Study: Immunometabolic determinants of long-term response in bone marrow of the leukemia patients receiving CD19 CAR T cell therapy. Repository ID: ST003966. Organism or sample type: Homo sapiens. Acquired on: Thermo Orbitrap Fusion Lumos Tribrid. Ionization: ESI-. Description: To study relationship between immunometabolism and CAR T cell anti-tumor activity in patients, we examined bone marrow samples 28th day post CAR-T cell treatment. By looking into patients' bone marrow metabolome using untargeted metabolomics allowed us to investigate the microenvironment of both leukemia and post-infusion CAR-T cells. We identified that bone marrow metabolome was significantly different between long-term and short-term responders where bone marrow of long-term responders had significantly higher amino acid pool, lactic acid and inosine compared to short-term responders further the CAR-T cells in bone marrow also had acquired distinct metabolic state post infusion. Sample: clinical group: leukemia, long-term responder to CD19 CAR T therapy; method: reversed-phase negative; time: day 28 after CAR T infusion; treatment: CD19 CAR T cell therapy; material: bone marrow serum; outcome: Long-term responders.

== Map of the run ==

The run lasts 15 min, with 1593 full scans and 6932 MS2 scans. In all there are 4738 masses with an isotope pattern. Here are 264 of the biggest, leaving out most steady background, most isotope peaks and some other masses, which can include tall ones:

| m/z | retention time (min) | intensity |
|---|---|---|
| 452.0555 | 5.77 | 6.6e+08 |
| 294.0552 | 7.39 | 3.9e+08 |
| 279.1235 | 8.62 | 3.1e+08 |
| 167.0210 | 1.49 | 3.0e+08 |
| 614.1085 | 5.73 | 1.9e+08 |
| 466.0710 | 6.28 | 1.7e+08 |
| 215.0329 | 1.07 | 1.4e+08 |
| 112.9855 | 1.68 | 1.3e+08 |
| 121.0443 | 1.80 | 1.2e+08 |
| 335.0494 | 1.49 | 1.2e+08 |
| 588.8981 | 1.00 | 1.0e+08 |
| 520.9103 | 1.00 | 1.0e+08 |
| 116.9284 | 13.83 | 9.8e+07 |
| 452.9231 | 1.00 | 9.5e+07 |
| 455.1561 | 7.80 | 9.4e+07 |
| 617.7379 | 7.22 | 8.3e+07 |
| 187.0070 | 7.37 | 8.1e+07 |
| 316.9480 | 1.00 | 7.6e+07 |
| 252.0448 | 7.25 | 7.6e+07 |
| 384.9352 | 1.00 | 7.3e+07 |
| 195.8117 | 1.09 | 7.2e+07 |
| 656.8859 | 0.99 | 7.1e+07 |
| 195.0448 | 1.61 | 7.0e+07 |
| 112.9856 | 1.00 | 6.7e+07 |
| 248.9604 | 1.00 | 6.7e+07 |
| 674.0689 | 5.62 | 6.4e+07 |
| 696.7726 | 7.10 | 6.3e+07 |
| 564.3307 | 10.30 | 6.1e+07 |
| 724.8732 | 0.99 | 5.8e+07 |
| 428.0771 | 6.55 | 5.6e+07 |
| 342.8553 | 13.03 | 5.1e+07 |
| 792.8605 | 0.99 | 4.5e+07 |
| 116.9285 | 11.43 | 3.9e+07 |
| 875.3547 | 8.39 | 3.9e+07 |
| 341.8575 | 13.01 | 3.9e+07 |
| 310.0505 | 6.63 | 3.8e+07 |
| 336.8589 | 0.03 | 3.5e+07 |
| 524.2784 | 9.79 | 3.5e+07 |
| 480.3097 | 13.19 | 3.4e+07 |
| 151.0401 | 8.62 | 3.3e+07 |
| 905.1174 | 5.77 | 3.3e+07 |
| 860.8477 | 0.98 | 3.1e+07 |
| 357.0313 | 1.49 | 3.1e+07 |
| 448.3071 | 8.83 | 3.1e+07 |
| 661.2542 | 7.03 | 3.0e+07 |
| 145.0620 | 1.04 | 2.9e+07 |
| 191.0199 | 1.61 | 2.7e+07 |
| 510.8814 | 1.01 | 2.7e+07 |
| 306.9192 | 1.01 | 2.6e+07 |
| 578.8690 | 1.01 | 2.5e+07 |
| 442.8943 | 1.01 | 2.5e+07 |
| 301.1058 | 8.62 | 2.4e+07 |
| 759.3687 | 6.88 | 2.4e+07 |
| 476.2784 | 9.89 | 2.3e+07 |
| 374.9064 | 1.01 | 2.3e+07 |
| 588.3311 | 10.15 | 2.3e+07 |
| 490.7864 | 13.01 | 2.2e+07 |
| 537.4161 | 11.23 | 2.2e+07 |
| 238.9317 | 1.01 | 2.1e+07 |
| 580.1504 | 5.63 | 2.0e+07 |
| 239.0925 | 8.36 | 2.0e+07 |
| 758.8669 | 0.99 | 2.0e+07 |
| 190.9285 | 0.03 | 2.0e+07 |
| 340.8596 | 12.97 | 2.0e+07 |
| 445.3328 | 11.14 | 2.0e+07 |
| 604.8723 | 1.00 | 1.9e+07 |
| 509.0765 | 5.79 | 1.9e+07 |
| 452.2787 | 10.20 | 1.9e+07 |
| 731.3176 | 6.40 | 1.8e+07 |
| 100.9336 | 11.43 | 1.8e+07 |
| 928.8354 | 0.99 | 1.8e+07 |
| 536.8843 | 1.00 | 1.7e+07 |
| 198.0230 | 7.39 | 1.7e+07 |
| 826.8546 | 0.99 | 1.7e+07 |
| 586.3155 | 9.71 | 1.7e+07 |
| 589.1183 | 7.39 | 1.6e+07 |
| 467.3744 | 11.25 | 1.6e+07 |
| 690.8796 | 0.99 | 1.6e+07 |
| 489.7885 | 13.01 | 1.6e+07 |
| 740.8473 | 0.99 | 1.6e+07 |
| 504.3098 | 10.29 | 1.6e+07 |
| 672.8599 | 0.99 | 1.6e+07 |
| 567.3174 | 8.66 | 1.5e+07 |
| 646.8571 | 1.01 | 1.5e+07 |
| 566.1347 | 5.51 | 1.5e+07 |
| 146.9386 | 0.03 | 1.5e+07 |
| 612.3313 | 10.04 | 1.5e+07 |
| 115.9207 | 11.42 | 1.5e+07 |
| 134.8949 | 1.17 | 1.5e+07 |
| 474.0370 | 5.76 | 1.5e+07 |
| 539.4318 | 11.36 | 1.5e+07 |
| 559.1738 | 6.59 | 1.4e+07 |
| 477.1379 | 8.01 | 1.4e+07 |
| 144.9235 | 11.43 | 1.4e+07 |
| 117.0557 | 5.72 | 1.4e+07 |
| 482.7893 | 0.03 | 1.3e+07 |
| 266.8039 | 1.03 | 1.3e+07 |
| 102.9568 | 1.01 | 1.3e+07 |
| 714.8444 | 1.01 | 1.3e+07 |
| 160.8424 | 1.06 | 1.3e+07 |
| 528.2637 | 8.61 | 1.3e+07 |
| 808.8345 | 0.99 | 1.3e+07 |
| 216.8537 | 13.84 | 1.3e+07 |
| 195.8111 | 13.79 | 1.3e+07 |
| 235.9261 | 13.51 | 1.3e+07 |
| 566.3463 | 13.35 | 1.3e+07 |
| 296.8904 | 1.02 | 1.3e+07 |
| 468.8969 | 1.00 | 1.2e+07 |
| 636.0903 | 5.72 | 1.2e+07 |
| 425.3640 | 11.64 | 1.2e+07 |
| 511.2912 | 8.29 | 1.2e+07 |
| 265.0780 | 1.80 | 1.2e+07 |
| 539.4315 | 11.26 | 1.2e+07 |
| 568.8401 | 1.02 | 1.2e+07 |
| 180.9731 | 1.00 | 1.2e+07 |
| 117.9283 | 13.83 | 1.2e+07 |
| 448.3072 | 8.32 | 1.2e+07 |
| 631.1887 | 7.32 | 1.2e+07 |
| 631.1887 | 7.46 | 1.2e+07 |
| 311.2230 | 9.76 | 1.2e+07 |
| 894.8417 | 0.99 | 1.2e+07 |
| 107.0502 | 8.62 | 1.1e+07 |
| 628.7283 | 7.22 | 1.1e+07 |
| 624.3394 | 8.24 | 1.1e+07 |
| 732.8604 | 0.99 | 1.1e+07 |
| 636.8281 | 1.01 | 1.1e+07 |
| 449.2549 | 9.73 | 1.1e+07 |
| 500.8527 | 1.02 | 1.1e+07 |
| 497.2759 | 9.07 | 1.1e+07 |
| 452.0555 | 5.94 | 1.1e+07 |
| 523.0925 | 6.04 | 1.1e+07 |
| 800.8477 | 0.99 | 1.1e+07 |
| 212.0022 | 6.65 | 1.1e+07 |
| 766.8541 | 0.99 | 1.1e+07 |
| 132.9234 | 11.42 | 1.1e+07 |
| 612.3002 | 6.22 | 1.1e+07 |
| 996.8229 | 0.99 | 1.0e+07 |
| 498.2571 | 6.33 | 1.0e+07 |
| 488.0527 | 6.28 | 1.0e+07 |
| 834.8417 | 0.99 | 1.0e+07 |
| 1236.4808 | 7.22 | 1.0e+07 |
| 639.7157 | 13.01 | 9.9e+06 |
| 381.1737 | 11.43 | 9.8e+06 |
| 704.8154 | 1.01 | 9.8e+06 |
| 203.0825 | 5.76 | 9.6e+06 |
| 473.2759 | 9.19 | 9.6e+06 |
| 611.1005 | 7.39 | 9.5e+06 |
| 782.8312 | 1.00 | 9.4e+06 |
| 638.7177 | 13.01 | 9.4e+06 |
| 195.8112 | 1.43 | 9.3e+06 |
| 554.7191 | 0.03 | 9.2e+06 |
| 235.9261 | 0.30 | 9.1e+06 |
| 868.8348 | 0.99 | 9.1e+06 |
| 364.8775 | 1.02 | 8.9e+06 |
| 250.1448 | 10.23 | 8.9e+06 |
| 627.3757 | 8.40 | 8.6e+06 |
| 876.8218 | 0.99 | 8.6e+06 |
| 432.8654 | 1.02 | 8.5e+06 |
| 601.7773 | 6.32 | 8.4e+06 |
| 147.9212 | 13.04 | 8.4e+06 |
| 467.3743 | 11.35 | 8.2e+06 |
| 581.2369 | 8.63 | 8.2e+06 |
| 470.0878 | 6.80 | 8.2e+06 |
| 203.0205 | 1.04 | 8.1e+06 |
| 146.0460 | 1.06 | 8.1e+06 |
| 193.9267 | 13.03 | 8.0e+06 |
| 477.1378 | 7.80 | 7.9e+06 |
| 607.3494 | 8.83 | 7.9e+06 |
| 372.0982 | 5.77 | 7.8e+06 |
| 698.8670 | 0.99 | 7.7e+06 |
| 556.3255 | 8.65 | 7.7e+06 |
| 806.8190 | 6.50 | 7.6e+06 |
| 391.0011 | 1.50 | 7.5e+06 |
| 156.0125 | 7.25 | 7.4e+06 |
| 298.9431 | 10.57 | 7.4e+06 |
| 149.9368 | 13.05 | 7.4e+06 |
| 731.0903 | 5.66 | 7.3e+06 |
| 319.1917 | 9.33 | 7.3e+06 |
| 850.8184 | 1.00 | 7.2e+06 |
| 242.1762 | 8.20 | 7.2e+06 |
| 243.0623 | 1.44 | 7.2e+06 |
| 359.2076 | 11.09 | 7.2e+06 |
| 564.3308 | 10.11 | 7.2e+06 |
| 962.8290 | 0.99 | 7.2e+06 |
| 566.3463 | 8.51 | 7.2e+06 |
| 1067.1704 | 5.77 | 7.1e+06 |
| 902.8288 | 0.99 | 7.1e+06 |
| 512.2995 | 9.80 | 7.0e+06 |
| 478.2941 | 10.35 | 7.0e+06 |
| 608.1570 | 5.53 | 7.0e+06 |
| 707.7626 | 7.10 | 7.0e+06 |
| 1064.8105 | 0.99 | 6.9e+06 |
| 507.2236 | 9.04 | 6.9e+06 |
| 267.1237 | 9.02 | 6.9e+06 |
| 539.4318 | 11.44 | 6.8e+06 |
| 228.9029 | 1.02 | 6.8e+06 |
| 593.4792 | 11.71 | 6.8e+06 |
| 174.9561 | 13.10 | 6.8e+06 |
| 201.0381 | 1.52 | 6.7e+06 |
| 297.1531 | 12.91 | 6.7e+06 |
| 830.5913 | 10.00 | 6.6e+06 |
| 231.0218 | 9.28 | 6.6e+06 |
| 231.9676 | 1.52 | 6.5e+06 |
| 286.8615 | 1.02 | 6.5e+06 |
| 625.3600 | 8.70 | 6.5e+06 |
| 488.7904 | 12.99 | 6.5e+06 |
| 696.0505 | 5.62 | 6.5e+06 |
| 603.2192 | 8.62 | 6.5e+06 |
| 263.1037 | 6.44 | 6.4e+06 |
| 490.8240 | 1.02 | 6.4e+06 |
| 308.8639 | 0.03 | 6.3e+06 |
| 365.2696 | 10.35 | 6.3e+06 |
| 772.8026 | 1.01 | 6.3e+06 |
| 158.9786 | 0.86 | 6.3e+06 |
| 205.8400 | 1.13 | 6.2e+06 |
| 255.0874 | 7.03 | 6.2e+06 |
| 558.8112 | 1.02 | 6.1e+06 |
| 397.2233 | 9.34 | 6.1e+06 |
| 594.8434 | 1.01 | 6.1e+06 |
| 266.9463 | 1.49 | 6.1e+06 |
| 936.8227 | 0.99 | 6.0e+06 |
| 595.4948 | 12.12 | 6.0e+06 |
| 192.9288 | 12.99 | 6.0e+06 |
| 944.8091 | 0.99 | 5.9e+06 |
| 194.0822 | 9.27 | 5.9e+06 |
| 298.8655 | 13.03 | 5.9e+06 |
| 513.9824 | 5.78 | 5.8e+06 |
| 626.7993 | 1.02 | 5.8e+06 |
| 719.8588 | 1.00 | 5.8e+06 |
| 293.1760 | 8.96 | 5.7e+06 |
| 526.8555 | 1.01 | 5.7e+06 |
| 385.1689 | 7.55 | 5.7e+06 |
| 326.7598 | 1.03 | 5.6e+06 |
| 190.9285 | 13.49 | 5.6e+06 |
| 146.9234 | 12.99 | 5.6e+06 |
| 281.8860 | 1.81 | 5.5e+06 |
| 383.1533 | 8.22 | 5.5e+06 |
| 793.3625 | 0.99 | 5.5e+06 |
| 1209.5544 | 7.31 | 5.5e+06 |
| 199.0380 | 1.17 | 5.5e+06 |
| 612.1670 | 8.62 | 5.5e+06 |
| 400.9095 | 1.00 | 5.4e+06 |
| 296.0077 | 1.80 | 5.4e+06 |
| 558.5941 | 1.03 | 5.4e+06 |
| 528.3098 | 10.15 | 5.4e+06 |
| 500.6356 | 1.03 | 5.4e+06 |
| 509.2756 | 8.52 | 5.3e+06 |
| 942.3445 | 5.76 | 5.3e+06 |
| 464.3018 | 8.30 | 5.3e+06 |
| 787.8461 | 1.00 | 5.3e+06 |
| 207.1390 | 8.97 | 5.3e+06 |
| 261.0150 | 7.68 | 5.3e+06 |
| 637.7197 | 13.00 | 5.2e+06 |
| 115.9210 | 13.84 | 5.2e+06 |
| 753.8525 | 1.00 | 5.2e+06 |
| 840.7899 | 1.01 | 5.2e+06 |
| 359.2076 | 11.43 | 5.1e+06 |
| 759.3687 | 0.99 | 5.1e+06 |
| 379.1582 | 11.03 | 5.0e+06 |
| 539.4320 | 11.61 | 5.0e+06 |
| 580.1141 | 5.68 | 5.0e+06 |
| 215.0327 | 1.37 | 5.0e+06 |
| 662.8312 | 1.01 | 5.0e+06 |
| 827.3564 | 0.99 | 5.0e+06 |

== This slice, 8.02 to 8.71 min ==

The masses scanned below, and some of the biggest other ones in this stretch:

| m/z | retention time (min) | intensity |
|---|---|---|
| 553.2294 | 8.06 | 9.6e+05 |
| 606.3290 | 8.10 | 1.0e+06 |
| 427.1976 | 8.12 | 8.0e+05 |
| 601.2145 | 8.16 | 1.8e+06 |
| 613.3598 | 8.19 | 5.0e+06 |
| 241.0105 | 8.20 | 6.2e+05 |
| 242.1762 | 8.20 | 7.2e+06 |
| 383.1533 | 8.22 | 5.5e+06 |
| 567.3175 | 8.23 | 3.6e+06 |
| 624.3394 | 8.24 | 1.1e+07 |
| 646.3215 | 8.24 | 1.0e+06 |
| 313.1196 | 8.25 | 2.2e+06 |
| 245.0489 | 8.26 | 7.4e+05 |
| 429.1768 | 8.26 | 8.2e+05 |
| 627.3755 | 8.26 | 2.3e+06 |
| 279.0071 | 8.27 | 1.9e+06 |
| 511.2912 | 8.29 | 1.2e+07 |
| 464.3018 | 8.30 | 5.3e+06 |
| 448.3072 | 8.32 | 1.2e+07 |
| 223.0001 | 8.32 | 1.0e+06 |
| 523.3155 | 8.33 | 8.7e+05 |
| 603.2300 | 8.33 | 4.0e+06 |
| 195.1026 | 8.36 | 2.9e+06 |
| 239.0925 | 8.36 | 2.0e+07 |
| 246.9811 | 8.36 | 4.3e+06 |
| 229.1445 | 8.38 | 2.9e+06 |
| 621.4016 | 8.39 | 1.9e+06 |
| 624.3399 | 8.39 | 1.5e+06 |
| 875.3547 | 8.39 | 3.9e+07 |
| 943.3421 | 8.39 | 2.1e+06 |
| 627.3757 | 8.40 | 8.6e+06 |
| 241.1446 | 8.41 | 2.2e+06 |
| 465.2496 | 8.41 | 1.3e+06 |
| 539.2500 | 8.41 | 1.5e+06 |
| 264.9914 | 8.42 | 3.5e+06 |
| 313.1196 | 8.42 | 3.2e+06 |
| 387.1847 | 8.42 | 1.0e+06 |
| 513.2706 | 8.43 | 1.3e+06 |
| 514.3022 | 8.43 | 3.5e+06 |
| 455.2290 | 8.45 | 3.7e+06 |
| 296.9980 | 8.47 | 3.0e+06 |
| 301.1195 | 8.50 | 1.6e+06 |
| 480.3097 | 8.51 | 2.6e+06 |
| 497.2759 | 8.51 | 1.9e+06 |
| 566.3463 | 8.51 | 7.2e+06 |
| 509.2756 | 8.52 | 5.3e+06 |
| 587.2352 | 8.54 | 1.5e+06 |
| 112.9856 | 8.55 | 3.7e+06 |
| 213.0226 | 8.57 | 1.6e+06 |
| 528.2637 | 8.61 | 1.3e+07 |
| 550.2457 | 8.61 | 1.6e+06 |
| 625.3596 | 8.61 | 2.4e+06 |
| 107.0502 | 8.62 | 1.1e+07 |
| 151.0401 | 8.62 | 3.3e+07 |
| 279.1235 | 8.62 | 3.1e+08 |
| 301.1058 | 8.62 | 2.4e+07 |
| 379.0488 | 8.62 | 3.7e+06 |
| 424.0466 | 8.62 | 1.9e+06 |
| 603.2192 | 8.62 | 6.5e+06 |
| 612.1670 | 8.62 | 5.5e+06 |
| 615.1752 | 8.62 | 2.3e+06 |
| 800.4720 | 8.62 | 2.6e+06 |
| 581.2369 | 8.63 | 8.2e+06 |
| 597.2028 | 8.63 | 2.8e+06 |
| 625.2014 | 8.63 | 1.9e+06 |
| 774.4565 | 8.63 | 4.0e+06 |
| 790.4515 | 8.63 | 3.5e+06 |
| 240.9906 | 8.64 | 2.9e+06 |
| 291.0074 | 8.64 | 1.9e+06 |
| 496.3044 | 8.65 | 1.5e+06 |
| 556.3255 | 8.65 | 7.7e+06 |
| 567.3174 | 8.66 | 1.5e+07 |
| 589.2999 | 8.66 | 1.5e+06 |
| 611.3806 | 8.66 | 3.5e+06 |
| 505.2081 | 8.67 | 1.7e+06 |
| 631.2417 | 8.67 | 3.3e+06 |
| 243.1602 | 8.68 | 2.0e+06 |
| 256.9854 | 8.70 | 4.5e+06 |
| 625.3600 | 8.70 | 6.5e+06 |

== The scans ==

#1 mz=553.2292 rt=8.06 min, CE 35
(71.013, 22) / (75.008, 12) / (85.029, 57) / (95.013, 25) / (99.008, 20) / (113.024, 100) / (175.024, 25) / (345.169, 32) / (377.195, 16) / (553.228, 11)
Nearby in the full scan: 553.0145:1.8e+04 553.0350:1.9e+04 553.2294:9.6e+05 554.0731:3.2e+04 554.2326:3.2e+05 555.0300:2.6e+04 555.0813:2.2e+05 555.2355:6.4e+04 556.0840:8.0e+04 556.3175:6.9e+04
Ion C27H37O12-, likely [M-H]- of C27H38O12; structure open.
Assigned peaks: 71.013 C3H3O2- | 75.008 C2H3O3- | 85.029 C4H5O2- | 95.013 C5H3O2- | 99.008 C4H3O3- | 113.024 C5H5O3- | 175.024 C6H7O6- | 345.169 C20H25O5- | 377.195 C21H29O6- | 553.228 precursor

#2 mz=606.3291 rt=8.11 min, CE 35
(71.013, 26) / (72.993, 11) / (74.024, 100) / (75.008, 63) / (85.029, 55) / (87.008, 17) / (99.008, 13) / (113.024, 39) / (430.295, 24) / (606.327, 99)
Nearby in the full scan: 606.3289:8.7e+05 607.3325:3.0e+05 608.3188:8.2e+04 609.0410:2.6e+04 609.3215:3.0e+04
Ion C32H48NO10-, likely [M-H]- of C32H49NO10; structure open.
Possible structures for C32H49NO10 [M-H]- (probability): 0.17 CC(CCC(=O)NCC(=O)O)C1CCC2C3CC=C4CC(OC5OC(C(=O)O)C(O)C(O)C5O)CCC4(C)C3CCC12C (in silico) | 0.83 none of these
Assigned peaks: 71.013 C3H3O2- | 72.993 C2HO3- | 74.024 C2H4NO2- | 75.008 C2H3O3- | 85.029 C4H5O2- | 87.008 C3H3O3- | 99.008 C4H3O3- | 113.024 C5H5O3- | 430.295 C26H40NO4- | 606.327 precursor

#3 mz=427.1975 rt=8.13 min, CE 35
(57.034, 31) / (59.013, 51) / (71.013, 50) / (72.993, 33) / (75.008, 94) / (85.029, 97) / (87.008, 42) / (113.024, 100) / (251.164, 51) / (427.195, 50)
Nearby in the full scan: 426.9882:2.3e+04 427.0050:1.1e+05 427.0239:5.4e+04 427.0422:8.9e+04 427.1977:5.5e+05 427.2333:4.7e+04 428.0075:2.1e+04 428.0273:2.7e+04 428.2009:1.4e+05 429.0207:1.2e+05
Ion C21H31O9-, likely [M-H]- of C21H32O9; structure open.
Assigned peaks: 57.034 C3H5O- | 59.013 C2H3O2- | 71.013 C3H3O2- | 72.993 C2HO3- | 75.008 C2H3O3- | 85.029 C4H5O2- | 87.008 C3H3O3- | 113.024 C5H5O3- | 251.164 C15H23O3- | 427.195 precursor

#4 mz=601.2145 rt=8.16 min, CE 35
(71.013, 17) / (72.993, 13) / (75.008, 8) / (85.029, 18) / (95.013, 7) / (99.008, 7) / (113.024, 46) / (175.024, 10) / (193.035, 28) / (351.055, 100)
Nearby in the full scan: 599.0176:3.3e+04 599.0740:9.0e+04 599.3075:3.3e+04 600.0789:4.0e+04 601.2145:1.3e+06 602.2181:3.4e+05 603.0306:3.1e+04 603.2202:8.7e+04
Ion C27H37O15-, likely [M-H]- of C27H38O15; structure open.
Assigned peaks: 71.013 C3H3O2- | 72.993 C2HO3- | 75.008 C2H3O3- | 85.029 C4H5O2- | 95.013 C5H3O2- | 99.008 C4H3O3- | 113.024 C5H5O3- | 175.024 C6H7O6- | 193.035 C6H9O7- | 351.055 C12H15O12-

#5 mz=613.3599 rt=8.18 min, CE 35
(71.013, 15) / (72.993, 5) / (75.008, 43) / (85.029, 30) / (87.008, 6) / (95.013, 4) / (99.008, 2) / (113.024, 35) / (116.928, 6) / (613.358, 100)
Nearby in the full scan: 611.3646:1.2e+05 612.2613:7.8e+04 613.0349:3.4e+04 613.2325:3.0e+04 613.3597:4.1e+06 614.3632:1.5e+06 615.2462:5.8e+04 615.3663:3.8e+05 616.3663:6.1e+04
Tentative composition C32H53O11-.
Assigned peaks: 71.013 C3H3O2- | 72.993 C2HO3- | 75.008 C2H3O3- | 85.029 C4H5O2- | 87.008 C3H3O3- | 95.013 C5H3O2- | 99.008 C4H3O3- | 113.024 C5H5O3- | 613.358 precursor

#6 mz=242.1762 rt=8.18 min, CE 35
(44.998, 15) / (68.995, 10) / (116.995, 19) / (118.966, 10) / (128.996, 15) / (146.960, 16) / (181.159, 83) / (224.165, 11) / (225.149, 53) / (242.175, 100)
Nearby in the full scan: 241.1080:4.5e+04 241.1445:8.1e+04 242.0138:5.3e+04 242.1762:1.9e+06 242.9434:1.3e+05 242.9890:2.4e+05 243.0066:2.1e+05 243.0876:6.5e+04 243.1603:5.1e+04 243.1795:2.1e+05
Ion C13H24NO3-, likely [M-H]- of C13H25NO3; structure open. Likely class: Fatty Acyls.
Possible structures for C13H25NO3 [M-H]- (probability): 0.16 13-amino-13-oxotridecanoic acid, NC(=O)CCCCCCCCCCCC(=O)O (in silico) | 0.84 none of these
Assigned peaks: 44.998 CHO2- | 181.159 C12H21O- (CH3NO2 lost) | 224.165 C13H22NO2- (H2O lost) | 225.149 C13H21O3- (NH3 lost) | 242.175 precursor

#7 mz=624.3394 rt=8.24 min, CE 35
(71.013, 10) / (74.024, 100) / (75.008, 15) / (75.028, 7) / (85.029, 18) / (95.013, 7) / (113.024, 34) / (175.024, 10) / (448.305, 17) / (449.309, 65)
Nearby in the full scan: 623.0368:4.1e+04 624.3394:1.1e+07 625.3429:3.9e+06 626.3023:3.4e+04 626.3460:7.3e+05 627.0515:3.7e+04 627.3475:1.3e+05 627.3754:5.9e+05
Ion C32H50NO11-, likely [M-H]- of C32H51NO11; structure open. Likely class: Steroids and steroid derivatives.
Possible structures for C32H51NO11 [M-H]- (probability): 0.18 Glycochenodeoxycholic acid 3-glucuronide, CC(CCC(=O)NCC(=O)O)C1CCC2C3C(O)CC4CC(OC5OC(C(=O)O)C(O)C(O)C5O)CCC4(C)C3CCC12C | 0.03 CC(CCC(=O)NCC(=O)O)C1CCC2C3CCC4CC(OC5OC(C(=O)O)C(O)C(O)C5O)CCC4(C)C3CC(O)C12C (in silico) | 0.79 none of these
Assigned peaks: 71.013 C3H3O2- | 74.024 C2H4NO2- | 75.008 C2H3O3- | 85.029 C4H5O2- | 95.013 C5H3O2- | 113.024 C5H5O3- | 175.024 C6H7O6- | 448.305 C26H42NO5- | 449.309 C23H45O8-

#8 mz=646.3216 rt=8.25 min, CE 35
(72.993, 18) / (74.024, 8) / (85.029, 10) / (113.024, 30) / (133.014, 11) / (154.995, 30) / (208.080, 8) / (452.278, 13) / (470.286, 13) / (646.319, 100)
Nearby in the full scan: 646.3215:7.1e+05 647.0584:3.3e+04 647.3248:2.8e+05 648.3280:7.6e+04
Comes out with scan 7, and the two masses fit one molecule, C32H51NO11, as [M-H]- there and [M+Na-2H]- here. The ion is then C32H49NNaO11-.
Assigned peaks: 72.993 C2HO3- | 74.024 C2H4NO2- | 85.029 C4H5O2- | 113.024 C5H5O3- | 133.014 C4H5O5- | 154.995 C4H4NaO5- | 452.278 C28H38NO4- | 470.286 C26H41NNaO5- | 646.319 precursor

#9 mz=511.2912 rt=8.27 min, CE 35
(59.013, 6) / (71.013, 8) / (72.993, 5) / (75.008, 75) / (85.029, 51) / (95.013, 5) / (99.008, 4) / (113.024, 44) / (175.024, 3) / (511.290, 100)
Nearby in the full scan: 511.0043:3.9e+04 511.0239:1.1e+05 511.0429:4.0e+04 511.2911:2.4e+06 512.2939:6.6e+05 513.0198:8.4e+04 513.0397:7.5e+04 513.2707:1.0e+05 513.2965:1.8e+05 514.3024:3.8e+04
Ion C27H43O9-, likely [M-H]- of C27H44O9; structure open. Likely class: Steroids and steroid derivatives.
Possible structures for C27H44O9 [M-H]- (probability): 0.18 CC12CCC(O)CC1CCC1C2CCC2(C)C(C(CO)OC3OC(C(=O)O)C(O)C(O)C3O)CCC12 | 0.09 Pregnanetriol 3a-O-b-glucuronide, CC(O)C1(O)CCC2C3CCC4CC(OC5OC(C(=O)O)C(O)C(O)C5O)CCC4(C)C3CCC21C | 0.07 CC(O)C1CCC2C3CC(OC4OC(C(=O)O)C(O)C(O)C4O)C4CC(O)CCC4(C)C3CCC12C | 0.06 CC(O)C1CCC2C3CC(O)C4CC(OC5OC(C(=O)O)C(O)C(O)C5O)CCC4(C)C3CCC12C | 0.03 CC(OC1OC(C(=O)O)C(O)C(O)C1O)C1CCC2C3CC(O)C4CC(O)CCC4(C)C3CCC12C | 0.57 none of these
Assigned peaks: 59.013 C2H3O2- | 71.013 C3H3O2- | 72.993 C2HO3- | 75.008 C2H3O3- | 85.029 C4H5O2- | 95.013 C5H3O2- | 99.008 C4H3O3- | 113.024 C5H5O3- | 175.024 C6H7O6- | 511.290 precursor

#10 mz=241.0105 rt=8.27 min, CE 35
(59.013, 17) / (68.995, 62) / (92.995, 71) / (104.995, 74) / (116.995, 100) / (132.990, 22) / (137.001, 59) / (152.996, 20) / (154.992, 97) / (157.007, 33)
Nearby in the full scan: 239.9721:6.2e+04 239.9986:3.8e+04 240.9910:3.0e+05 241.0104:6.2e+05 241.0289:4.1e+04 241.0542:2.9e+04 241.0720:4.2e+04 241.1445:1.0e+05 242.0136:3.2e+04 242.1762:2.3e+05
Ion formula C6H4F7O2-; adduct and structure open.
Assigned peaks: 59.013 C2H3O2- | 68.995 CF3- | 92.995 C3F3- | 104.995 C4F3- | 116.995 C5F3- | 132.990 C2HF4O2- | 137.001 C5HF4- | 152.996 C5HF4O- | 154.992 C5F5- | 157.007 C5H2F5- (CH2F2O2 lost)

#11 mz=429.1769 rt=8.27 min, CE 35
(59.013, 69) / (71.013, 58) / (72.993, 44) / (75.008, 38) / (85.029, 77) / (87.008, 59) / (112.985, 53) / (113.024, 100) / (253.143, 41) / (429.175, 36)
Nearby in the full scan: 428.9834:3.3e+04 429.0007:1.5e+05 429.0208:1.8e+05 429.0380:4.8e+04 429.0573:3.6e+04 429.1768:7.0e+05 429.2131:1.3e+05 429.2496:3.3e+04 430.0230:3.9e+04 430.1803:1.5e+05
Ion formula C20H29O10-; adduct and structure open.
Assigned peaks: 59.013 C2H3O2- | 71.013 C3H3O2- | 72.993 C2HO3- | 75.008 C2H3O3- | 85.029 C4H5O2- | 87.008 C3H3O3- | 113.024 C5H5O3- | 253.143 C14H21O4- | 429.175 precursor

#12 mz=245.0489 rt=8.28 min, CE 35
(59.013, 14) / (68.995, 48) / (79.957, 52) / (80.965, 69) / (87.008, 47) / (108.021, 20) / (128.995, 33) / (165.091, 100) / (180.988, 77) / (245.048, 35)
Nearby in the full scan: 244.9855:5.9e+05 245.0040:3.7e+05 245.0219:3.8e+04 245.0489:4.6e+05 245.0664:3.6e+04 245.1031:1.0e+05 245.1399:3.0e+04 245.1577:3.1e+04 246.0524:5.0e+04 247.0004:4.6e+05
Ion C10H13O5S-, likely [M-H]- of C10H14O5S; structure open.
Possible structures for C10H14O5S [M-H]- (probability): 0.18 (3-tert-butyl-4-hydroxyphenyl) hydrogen sulfate, CC(C)(C)c1cc(OS(=O)(=O)O)ccc1O | 0.04 (2-tert-butyl-4-hydroxyphenyl) hydrogen sulfate, CC(C)(C)c1cc(O)ccc1OS(=O)(=O)O (in silico) | 0.78 none of these
Assigned peaks: 59.013 C2H3O2- | 80.965 HO3S- | 87.008 C3H3O3- | 108.021 C6H4O2-• | 165.091 C10H13O2- (SO3 lost) | 245.048 precursor

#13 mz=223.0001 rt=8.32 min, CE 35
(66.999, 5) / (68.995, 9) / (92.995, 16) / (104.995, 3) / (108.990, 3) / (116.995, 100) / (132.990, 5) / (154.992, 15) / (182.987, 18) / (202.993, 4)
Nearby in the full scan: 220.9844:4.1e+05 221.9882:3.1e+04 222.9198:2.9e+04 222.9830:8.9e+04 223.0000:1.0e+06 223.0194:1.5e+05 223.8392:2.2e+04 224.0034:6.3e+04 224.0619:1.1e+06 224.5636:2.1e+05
Ion formula C6H2F7O-; adduct and structure open.
Assigned peaks: 66.999 C4F- | 68.995 CF3- | 92.995 C3F3- | 116.995 C5F3- | 202.993 C6HF6O- (HF lost)

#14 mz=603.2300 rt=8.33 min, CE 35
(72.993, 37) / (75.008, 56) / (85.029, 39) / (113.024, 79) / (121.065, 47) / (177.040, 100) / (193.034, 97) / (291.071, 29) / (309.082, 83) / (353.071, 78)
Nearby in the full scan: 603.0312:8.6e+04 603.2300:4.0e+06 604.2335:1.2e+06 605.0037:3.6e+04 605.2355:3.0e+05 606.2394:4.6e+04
Ion formula C27H39O15-; adduct and structure open.
Assigned peaks: 72.993 C2HO3- | 75.008 C2H3O3- | 85.029 C4H5O2- | 113.024 C5H5O3- | 121.065 C8H9O- | 177.040 C6H9O6- | 193.034 C6H9O7- | 291.071 C11H15O9- | 309.082 C11H17O10- | 353.071 C12H17O12-

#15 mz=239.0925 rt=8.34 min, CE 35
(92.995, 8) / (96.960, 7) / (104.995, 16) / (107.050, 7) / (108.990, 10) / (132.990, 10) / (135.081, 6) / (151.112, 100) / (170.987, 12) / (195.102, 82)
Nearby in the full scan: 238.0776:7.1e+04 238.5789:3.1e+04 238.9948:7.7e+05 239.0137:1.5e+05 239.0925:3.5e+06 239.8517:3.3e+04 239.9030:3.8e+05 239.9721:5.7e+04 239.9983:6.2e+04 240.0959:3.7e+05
Ion C12H15O5-, likely [M-H]- of C12H16O5; structure open.
Possible structures for C12H16O5 [M-H]- (probability): 0.14 CMPF, CCCc1oc(CCC(=O)O)c(C(=O)O)c1C | 0.86 none of these
Assigned peaks: 107.050 C7H7O- | 135.081 C9H11O- | 151.112 C10H15O- (C2O4 lost) | 195.102 C11H15O3- (CO2 lost)

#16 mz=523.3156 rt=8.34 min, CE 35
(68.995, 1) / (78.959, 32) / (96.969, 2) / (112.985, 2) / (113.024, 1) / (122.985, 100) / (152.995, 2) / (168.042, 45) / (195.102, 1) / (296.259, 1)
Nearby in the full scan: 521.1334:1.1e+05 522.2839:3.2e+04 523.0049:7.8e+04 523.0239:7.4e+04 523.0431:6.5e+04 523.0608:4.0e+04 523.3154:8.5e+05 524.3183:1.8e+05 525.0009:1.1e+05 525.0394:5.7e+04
Lipid SM 18:1;O2 (C23H47N2O6P, [M+HCOO]-); chains and positions are not fixed.
Assigned peaks: 78.959 O3P- | 122.985 C2H4O4P- | 168.042 C4H11NO4P-

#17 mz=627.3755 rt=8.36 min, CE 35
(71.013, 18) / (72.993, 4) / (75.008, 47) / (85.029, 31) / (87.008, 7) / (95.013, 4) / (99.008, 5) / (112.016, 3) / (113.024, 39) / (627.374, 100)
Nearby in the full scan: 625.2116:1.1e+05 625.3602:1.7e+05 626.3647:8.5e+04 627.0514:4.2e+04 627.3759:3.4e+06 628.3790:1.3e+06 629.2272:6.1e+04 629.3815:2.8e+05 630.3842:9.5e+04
Ion C33H55O11-, likely [M-H]- of C33H56O11; structure open. Likely class: Steroids and steroid derivatives.
Assigned peaks: 71.013 C3H3O2- | 72.993 C2HO3- | 75.008 C2H3O3- | 85.029 C4H5O2- | 87.008 C3H3O3- | 95.013 C5H3O2- | 99.008 C4H3O3- | 113.024 C5H5O3- | 627.374 precursor

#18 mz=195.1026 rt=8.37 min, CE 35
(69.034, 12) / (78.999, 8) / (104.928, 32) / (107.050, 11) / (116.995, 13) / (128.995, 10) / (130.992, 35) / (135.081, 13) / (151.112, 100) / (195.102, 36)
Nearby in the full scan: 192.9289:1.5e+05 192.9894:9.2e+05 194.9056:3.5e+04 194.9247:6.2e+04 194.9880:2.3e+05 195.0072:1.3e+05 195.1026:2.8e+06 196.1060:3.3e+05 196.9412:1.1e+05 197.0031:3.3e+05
Ion formula C11H15O3-; adduct and structure open.
Assigned peaks: 69.034 C4H5O- | 107.050 C7H7O- (C4H8O2 lost) | 135.081 C9H11O- (C2H4O2 lost) | 151.112 C10H15O- (CO2 lost) | 195.102 precursor

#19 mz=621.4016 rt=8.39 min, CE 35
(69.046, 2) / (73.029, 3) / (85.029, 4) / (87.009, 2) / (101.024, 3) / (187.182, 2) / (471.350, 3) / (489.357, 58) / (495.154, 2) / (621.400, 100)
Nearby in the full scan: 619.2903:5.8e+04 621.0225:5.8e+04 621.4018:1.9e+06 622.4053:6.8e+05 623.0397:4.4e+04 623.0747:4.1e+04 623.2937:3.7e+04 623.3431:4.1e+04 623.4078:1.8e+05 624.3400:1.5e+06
Tentative composition C35H57O9-.
Assigned peaks: 73.029 C3H5O2- | 85.029 C4H5O2- | 101.024 C4H5O3- | 489.357 C30H49O5- | 621.400 precursor

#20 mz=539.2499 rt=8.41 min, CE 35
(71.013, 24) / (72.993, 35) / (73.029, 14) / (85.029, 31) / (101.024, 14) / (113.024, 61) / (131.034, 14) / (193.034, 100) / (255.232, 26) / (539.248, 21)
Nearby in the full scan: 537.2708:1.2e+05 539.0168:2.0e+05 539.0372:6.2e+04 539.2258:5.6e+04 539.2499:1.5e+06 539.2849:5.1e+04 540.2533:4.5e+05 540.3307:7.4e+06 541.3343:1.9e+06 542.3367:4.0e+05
Ion C27H39O11-, likely [M-H]- of C27H40O11; structure open.
Assigned peaks: 71.013 C3H3O2- | 72.993 C2HO3- | 73.029 C3H5O2- | 85.029 C4H5O2- | 101.024 C4H5O3- | 113.024 C5H5O3- | 131.034 C5H7O4- | 193.034 C6H9O7- | 255.232 C16H31O2- | 539.248 precursor

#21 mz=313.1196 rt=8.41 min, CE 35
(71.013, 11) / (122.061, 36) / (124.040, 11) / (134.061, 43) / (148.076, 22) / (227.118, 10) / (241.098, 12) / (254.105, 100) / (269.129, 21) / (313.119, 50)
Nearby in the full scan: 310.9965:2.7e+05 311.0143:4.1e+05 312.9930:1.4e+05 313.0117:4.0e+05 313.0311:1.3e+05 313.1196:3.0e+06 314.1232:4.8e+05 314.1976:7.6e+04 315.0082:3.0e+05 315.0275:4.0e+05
Ion C17H17N2O4-, likely [M-H]- of C17H18N2O4; structure open.
Possible structures for C17H18N2O4 [M-H]- (probability): 0.11 C=CC1=C(C)C(=O)NC1=Cc1[nH]c(C=O)c(CCC(=O)O)c1C | 0.09 C=CC1=C(C)C(=Cc2[nH]c(C=O)c(CCC(=O)O)c2C)NC1=O | 0.80 none of these
Assigned peaks: 71.013 C3H3O2- | 122.061 C7H8NO- | 124.040 C6H6NO2- | 134.061 C8H8NO- | 148.076 C9H10NO- | 227.118 C14H15N2O- (C3H2O3 lost) | 241.098 C14H13N2O2- (C3H4O2 lost) | 254.105 C15H14N2O2-• | 269.129 C16H17N2O2- (CO2 lost) | 313.119 precursor

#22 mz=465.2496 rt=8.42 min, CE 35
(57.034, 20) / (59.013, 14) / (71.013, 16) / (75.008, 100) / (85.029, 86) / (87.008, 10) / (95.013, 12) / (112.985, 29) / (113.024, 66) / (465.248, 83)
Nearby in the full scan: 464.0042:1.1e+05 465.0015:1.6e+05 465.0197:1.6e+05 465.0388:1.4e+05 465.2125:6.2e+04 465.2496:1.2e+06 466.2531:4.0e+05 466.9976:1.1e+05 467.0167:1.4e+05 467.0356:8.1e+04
[M-H]- of C25H38O8. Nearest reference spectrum Androsterone glucuronide, CC12CCC3C(CCC4CC(OC5OC(C(=O)O)C(O)C(O)C5O)CCC43C)C1CCC2=O; the fit is partial, so an isomer is as likely.
Assigned peaks: 57.034 C3H5O- | 59.013 C2H3O2- | 71.013 C3H3O2- | 75.008 C2H3O3- | 85.029 C4H5O2- | 87.008 C3H3O3- | 95.013 C5H3O2- | 113.024 C5H5O3- | 465.248 precursor

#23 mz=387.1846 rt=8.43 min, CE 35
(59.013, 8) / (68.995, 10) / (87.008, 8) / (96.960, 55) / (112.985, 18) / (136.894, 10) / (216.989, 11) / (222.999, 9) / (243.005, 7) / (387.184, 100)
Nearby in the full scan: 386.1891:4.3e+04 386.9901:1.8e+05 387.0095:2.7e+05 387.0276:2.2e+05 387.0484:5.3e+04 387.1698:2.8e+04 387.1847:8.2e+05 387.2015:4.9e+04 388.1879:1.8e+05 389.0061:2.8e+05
No confident match or formula.

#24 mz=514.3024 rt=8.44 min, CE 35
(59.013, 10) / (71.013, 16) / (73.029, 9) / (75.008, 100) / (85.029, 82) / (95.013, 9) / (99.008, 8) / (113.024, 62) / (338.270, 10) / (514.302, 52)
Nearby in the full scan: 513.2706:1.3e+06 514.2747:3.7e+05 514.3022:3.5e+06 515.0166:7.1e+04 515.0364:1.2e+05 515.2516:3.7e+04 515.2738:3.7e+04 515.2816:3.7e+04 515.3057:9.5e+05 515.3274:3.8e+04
Ion C26H44NO9-, likely [M-H]- of C26H45NO9; structure open.
Assigned peaks: 59.013 C2H3O2- | 71.013 C3H3O2- | 73.029 C3H5O2- | 75.008 C2H3O3- | 85.029 C4H5O2- | 95.013 C5H3O2- | 99.008 C4H3O3- | 113.024 C5H5O3- | 514.302 precursor

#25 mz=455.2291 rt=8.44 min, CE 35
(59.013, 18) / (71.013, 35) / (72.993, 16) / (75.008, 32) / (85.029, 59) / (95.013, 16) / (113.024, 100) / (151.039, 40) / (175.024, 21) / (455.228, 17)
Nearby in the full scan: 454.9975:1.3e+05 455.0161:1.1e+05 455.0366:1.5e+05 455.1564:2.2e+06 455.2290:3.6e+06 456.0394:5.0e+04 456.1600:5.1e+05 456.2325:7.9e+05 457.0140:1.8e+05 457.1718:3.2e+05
Ion C23H35O9-, likely [M-H]- of C23H36O9; structure open.
Assigned peaks: 59.013 C2H3O2- | 71.013 C3H3O2- | 72.993 C2HO3- | 75.008 C2H3O3- | 85.029 C4H5O2- | 95.013 C5H3O2- | 113.024 C5H5O3- | 151.039 C8H7O3- | 175.024 C6H7O6- | 455.228 precursor

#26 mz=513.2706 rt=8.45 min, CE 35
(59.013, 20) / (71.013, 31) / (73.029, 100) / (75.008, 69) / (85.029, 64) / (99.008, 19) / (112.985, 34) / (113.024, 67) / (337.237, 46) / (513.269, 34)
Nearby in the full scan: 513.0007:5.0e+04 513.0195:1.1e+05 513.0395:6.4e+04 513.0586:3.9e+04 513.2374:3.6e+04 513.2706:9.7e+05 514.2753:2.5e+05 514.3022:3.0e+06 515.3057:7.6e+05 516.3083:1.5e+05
Ion C26H41O10-, likely [M-H]- of C26H42O10; structure open.
Assigned peaks: 59.013 C2H3O2- | 71.013 C3H3O2- | 73.029 C3H5O2- | 75.008 C2H3O3- | 85.029 C4H5O2- | 99.008 C4H3O3- | 113.024 C5H5O3- | 337.237 C20H33O4- | 513.269 precursor

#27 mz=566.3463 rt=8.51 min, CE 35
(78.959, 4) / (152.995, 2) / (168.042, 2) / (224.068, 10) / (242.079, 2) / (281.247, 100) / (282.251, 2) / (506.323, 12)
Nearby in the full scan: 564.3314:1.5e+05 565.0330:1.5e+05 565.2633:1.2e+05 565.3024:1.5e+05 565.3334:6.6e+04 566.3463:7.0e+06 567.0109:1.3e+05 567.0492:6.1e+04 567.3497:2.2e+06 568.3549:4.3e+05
Level 3: LPC 18:1 | C26H52NO7P | [M+HCOO]-.
Assigned peaks: 224.068 C7H15NO5P- | 281.247 C18H33O2- | 506.323 C25H49NO7P- (C2H4O2 lost)

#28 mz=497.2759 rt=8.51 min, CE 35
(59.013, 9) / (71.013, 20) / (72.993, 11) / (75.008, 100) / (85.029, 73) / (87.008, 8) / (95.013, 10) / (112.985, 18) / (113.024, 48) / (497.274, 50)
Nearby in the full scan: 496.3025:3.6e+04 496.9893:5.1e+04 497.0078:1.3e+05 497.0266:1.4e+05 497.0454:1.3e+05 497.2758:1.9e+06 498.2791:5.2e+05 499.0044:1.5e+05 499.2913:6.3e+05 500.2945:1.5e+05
Ion formula C26H41O9-; adduct and structure open.
Assigned peaks: 59.013 C2H3O2- | 71.013 C3H3O2- | 72.993 C2HO3- | 75.008 C2H3O3- | 85.029 C4H5O2- | 87.008 C3H3O3- | 95.013 C5H3O2- | 113.024 C5H5O3- | 497.274 precursor

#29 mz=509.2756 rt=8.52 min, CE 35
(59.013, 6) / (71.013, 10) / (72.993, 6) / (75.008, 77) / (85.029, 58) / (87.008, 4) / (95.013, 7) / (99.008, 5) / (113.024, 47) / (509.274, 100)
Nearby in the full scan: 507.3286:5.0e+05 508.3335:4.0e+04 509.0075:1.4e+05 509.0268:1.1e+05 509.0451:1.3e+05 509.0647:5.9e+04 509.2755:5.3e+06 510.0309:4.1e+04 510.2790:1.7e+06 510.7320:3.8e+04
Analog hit: Androsterone glucuronide | CC12CCC3C(CCC4CC(OC5OC(C(=O)O)C(O)C(O)C5O)CCC43C)C1CCC2=O | [M-H]- | delta +44.0262 | +C2H4O. Formula C27H42O9, [M-H]-. The formula is firmer than the structure.
Assigned peaks: 59.013 C2H3O2- | 71.013 C3H3O2- | 72.993 C2HO3- | 75.008 C2H3O3- | 85.029 C4H5O2- | 87.008 C3H3O3- | 95.013 C5H3O2- | 99.008 C4H3O3- | 113.024 C5H5O3- | 509.274 precursor

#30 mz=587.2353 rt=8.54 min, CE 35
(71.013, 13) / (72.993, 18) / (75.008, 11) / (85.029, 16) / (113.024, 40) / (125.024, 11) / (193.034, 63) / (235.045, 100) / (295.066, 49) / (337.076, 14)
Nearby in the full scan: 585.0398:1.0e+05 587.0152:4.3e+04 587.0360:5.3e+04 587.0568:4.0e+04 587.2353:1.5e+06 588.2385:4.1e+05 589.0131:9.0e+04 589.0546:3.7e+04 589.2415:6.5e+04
Tentative composition C27H39O14-.
Assigned peaks: 71.013 C3H3O2- | 72.993 C2HO3- | 75.008 C2H3O3- | 85.029 C4H5O2- | 113.024 C5H5O3- | 125.024 C6H5O3- | 193.034 C6H9O7- | 235.045 C8H11O8- | 295.066 C10H15O10- | 337.076 C12H17O11-

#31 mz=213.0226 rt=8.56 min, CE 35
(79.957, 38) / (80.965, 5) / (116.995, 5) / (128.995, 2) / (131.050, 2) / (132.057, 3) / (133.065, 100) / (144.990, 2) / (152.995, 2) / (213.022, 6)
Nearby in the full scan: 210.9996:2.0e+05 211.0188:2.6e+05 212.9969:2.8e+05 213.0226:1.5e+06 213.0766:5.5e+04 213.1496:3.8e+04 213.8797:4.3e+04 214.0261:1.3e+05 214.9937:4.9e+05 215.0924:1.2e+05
Ion C9H9O4S-, likely [M-H]- of C9H10O4S; structure open.
Possible structures for C9H10O4S [M-H]- (probability): 0.13 (4-prop-1-enylphenyl) hydrogen sulfate, CC=Cc1ccc(OS(=O)(=O)O)cc1 (in silico) | 0.87 none of these
Assigned peaks: 80.965 HO3S- | 133.065 C9H9O- (SO3 lost) | 213.022 precursor

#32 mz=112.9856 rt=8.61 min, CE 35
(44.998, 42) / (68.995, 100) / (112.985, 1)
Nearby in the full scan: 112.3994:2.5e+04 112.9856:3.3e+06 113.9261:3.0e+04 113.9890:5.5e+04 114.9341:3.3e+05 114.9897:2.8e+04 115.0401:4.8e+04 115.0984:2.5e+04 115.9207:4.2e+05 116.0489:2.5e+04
Likely Trifluoroacetic acid, O=C(O)C(F)(F)F (C2HF3O2, [M-H]-).
Possible structures for C2HF3O2 [M-H]- (probability): 0.81 Trifluoroacetic acid, O=C(O)C(F)(F)F | 0.19 none of these
Assigned peaks: 68.995 CF3- (CO2 lost) | 112.985 precursor

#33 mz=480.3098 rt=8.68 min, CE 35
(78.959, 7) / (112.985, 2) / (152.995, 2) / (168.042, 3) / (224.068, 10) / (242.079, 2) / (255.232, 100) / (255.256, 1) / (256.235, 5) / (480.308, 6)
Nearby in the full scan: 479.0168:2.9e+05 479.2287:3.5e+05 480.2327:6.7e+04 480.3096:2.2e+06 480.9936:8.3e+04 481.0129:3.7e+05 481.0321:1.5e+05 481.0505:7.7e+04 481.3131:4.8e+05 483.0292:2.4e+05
Ion C23H47NO7P-, likely [M-H]- of C23H48NO7P; structure open.
Assigned peaks: 78.959 O3P- | 224.068 C7H15NO5P- | 255.232 C16H31O2- | 480.308 precursor

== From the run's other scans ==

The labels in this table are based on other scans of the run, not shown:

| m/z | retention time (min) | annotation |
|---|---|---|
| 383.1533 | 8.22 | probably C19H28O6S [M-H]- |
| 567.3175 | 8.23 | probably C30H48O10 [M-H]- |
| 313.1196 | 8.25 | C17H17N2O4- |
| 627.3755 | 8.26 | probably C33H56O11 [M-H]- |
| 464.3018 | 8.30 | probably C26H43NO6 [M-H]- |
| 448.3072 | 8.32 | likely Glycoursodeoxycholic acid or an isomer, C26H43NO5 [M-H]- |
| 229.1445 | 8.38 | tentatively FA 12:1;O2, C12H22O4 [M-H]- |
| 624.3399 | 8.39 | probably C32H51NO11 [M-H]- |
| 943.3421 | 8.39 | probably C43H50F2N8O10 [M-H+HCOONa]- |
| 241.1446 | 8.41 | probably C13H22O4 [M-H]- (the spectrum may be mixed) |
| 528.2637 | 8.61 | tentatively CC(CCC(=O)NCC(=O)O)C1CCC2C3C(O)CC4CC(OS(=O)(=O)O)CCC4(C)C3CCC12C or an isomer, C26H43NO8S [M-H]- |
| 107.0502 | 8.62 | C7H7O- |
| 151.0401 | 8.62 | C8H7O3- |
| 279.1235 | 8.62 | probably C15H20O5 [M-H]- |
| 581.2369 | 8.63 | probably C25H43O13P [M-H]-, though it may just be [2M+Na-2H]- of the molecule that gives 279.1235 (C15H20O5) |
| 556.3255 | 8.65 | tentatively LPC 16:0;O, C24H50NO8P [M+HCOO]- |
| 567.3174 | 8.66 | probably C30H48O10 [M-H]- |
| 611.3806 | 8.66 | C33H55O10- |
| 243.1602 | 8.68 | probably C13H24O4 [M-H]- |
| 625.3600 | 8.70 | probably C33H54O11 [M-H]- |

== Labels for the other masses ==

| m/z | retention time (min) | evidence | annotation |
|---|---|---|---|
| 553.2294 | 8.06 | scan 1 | probably C27H38O12 [M-H]- |
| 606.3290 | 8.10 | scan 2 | probably C32H49NO10 [M-H]- |
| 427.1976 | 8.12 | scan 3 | probably C21H32O9 [M-H]- |
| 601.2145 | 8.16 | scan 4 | probably C27H38O15 [M-H]- |
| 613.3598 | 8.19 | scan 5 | tentatively C32H53O11- |
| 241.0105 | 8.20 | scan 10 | C6H4F7O2- |
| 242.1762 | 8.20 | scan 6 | probably C13H25NO3 [M-H]- |
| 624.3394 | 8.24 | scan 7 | probably C32H51NO11 [M-H]- |
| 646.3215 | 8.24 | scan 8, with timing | probably [M+Na-2H]- of the molecule that gives 624.3394 (C32H51NO11) |
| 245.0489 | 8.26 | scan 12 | probably C10H14O5S [M-H]- |
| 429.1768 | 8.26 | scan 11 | C20H29O10- |
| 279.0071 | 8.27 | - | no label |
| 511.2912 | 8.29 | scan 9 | probably C27H44O9 [M-H]- |
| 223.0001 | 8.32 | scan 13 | C6H2F7O- |
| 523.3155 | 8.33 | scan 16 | SM 18:1;O2, C23H47N2O6P [M+HCOO]- |
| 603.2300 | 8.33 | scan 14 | C27H39O15- |
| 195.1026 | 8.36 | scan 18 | C11H15O3- |
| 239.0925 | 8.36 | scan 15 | probably C12H16O5 [M-H]- |
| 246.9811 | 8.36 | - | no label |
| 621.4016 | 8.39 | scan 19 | tentatively C35H57O9- |
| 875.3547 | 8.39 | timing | probably [M-H]- of the molecule that gives 943.3421 (C43H50F2N8O10) |
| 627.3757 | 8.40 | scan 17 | probably C33H56O11 [M-H]- |
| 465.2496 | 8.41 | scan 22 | tentatively Androsterone glucuronide or an isomer, C25H38O8 [M-H]- |
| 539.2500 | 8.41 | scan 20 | probably C27H40O11 [M-H]- |
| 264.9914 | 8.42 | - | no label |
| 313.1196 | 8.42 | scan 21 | probably C17H18N2O4 [M-H]- |
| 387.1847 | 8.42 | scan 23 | no label |
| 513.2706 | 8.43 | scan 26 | probably C26H42O10 [M-H]- |
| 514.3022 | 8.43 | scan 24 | probably C26H45NO9 [M-H]- |
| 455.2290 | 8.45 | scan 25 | probably C23H36O9 [M-H]- |
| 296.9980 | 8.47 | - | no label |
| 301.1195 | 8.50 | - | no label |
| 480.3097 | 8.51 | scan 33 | probably C23H48NO7P [M-H]- |
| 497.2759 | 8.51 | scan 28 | C26H41O9- |
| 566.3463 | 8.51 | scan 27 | LPC 18:1, C26H52NO7P [M+HCOO]- |
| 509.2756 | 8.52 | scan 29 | probably C27H42O9 [M-H]- |
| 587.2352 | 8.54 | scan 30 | tentatively C27H39O14- |
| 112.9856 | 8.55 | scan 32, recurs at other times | likely Trifluoroacetic acid, C2HF3O2 [M-H]-, usually a lab contaminant (perhaps background, or a peak's tail) |
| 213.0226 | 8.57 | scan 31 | probably C9H10O4S [M-H]- |
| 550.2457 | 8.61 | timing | probably [M+Na-2H]- of the molecule that gives 528.2637 (C26H43NO8S) |
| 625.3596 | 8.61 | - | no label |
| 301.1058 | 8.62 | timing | probably [M+Na-2H]- of the molecule that gives 279.1235 (C15H20O5) |
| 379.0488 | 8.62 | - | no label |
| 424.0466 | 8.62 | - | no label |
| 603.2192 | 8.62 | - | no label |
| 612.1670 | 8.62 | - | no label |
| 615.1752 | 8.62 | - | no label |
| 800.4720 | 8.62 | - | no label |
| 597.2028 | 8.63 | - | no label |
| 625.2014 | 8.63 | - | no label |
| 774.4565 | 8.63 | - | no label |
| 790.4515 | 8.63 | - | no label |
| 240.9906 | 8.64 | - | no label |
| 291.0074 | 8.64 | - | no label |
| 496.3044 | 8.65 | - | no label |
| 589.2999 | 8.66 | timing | probably [M+Na-2H]- of the molecule that gives 567.3174 (C30H48O10) |
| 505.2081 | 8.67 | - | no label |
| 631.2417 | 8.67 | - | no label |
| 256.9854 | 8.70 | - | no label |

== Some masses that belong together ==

- At 8.24 min, 2 masses probably come from one molecule, C32H51NO11: 624.3394 [M-H]- and 646.3215 [M+Na-2H]-.
- At 8.39 min, 2 masses probably come from one molecule, C43H50F2N8O10: 943.3421 [M-H+HCOONa]- and 875.3547 [M-H]-.
- At 8.61 min, 2 masses probably come from one molecule, tentatively CC(CCC(=O)NCC(=O)O)C1CCC2C3C(O)CC4CC(OS(=O)(=O)O)CCC4(C)C3CCC12C or an isomer (C26H43NO8S): 528.2637 [M-H]- and 550.2457 [M+Na-2H]-.
- At 8.62 min, 2 masses probably come from one molecule, C15H20O5: 279.1235 [M-H]- and 301.1058 [M+Na-2H]-.
- At 8.66 min, 2 masses probably come from one molecule, C30H48O10: 567.3174 [M-H]- and 589.2999 [M+Na-2H]-.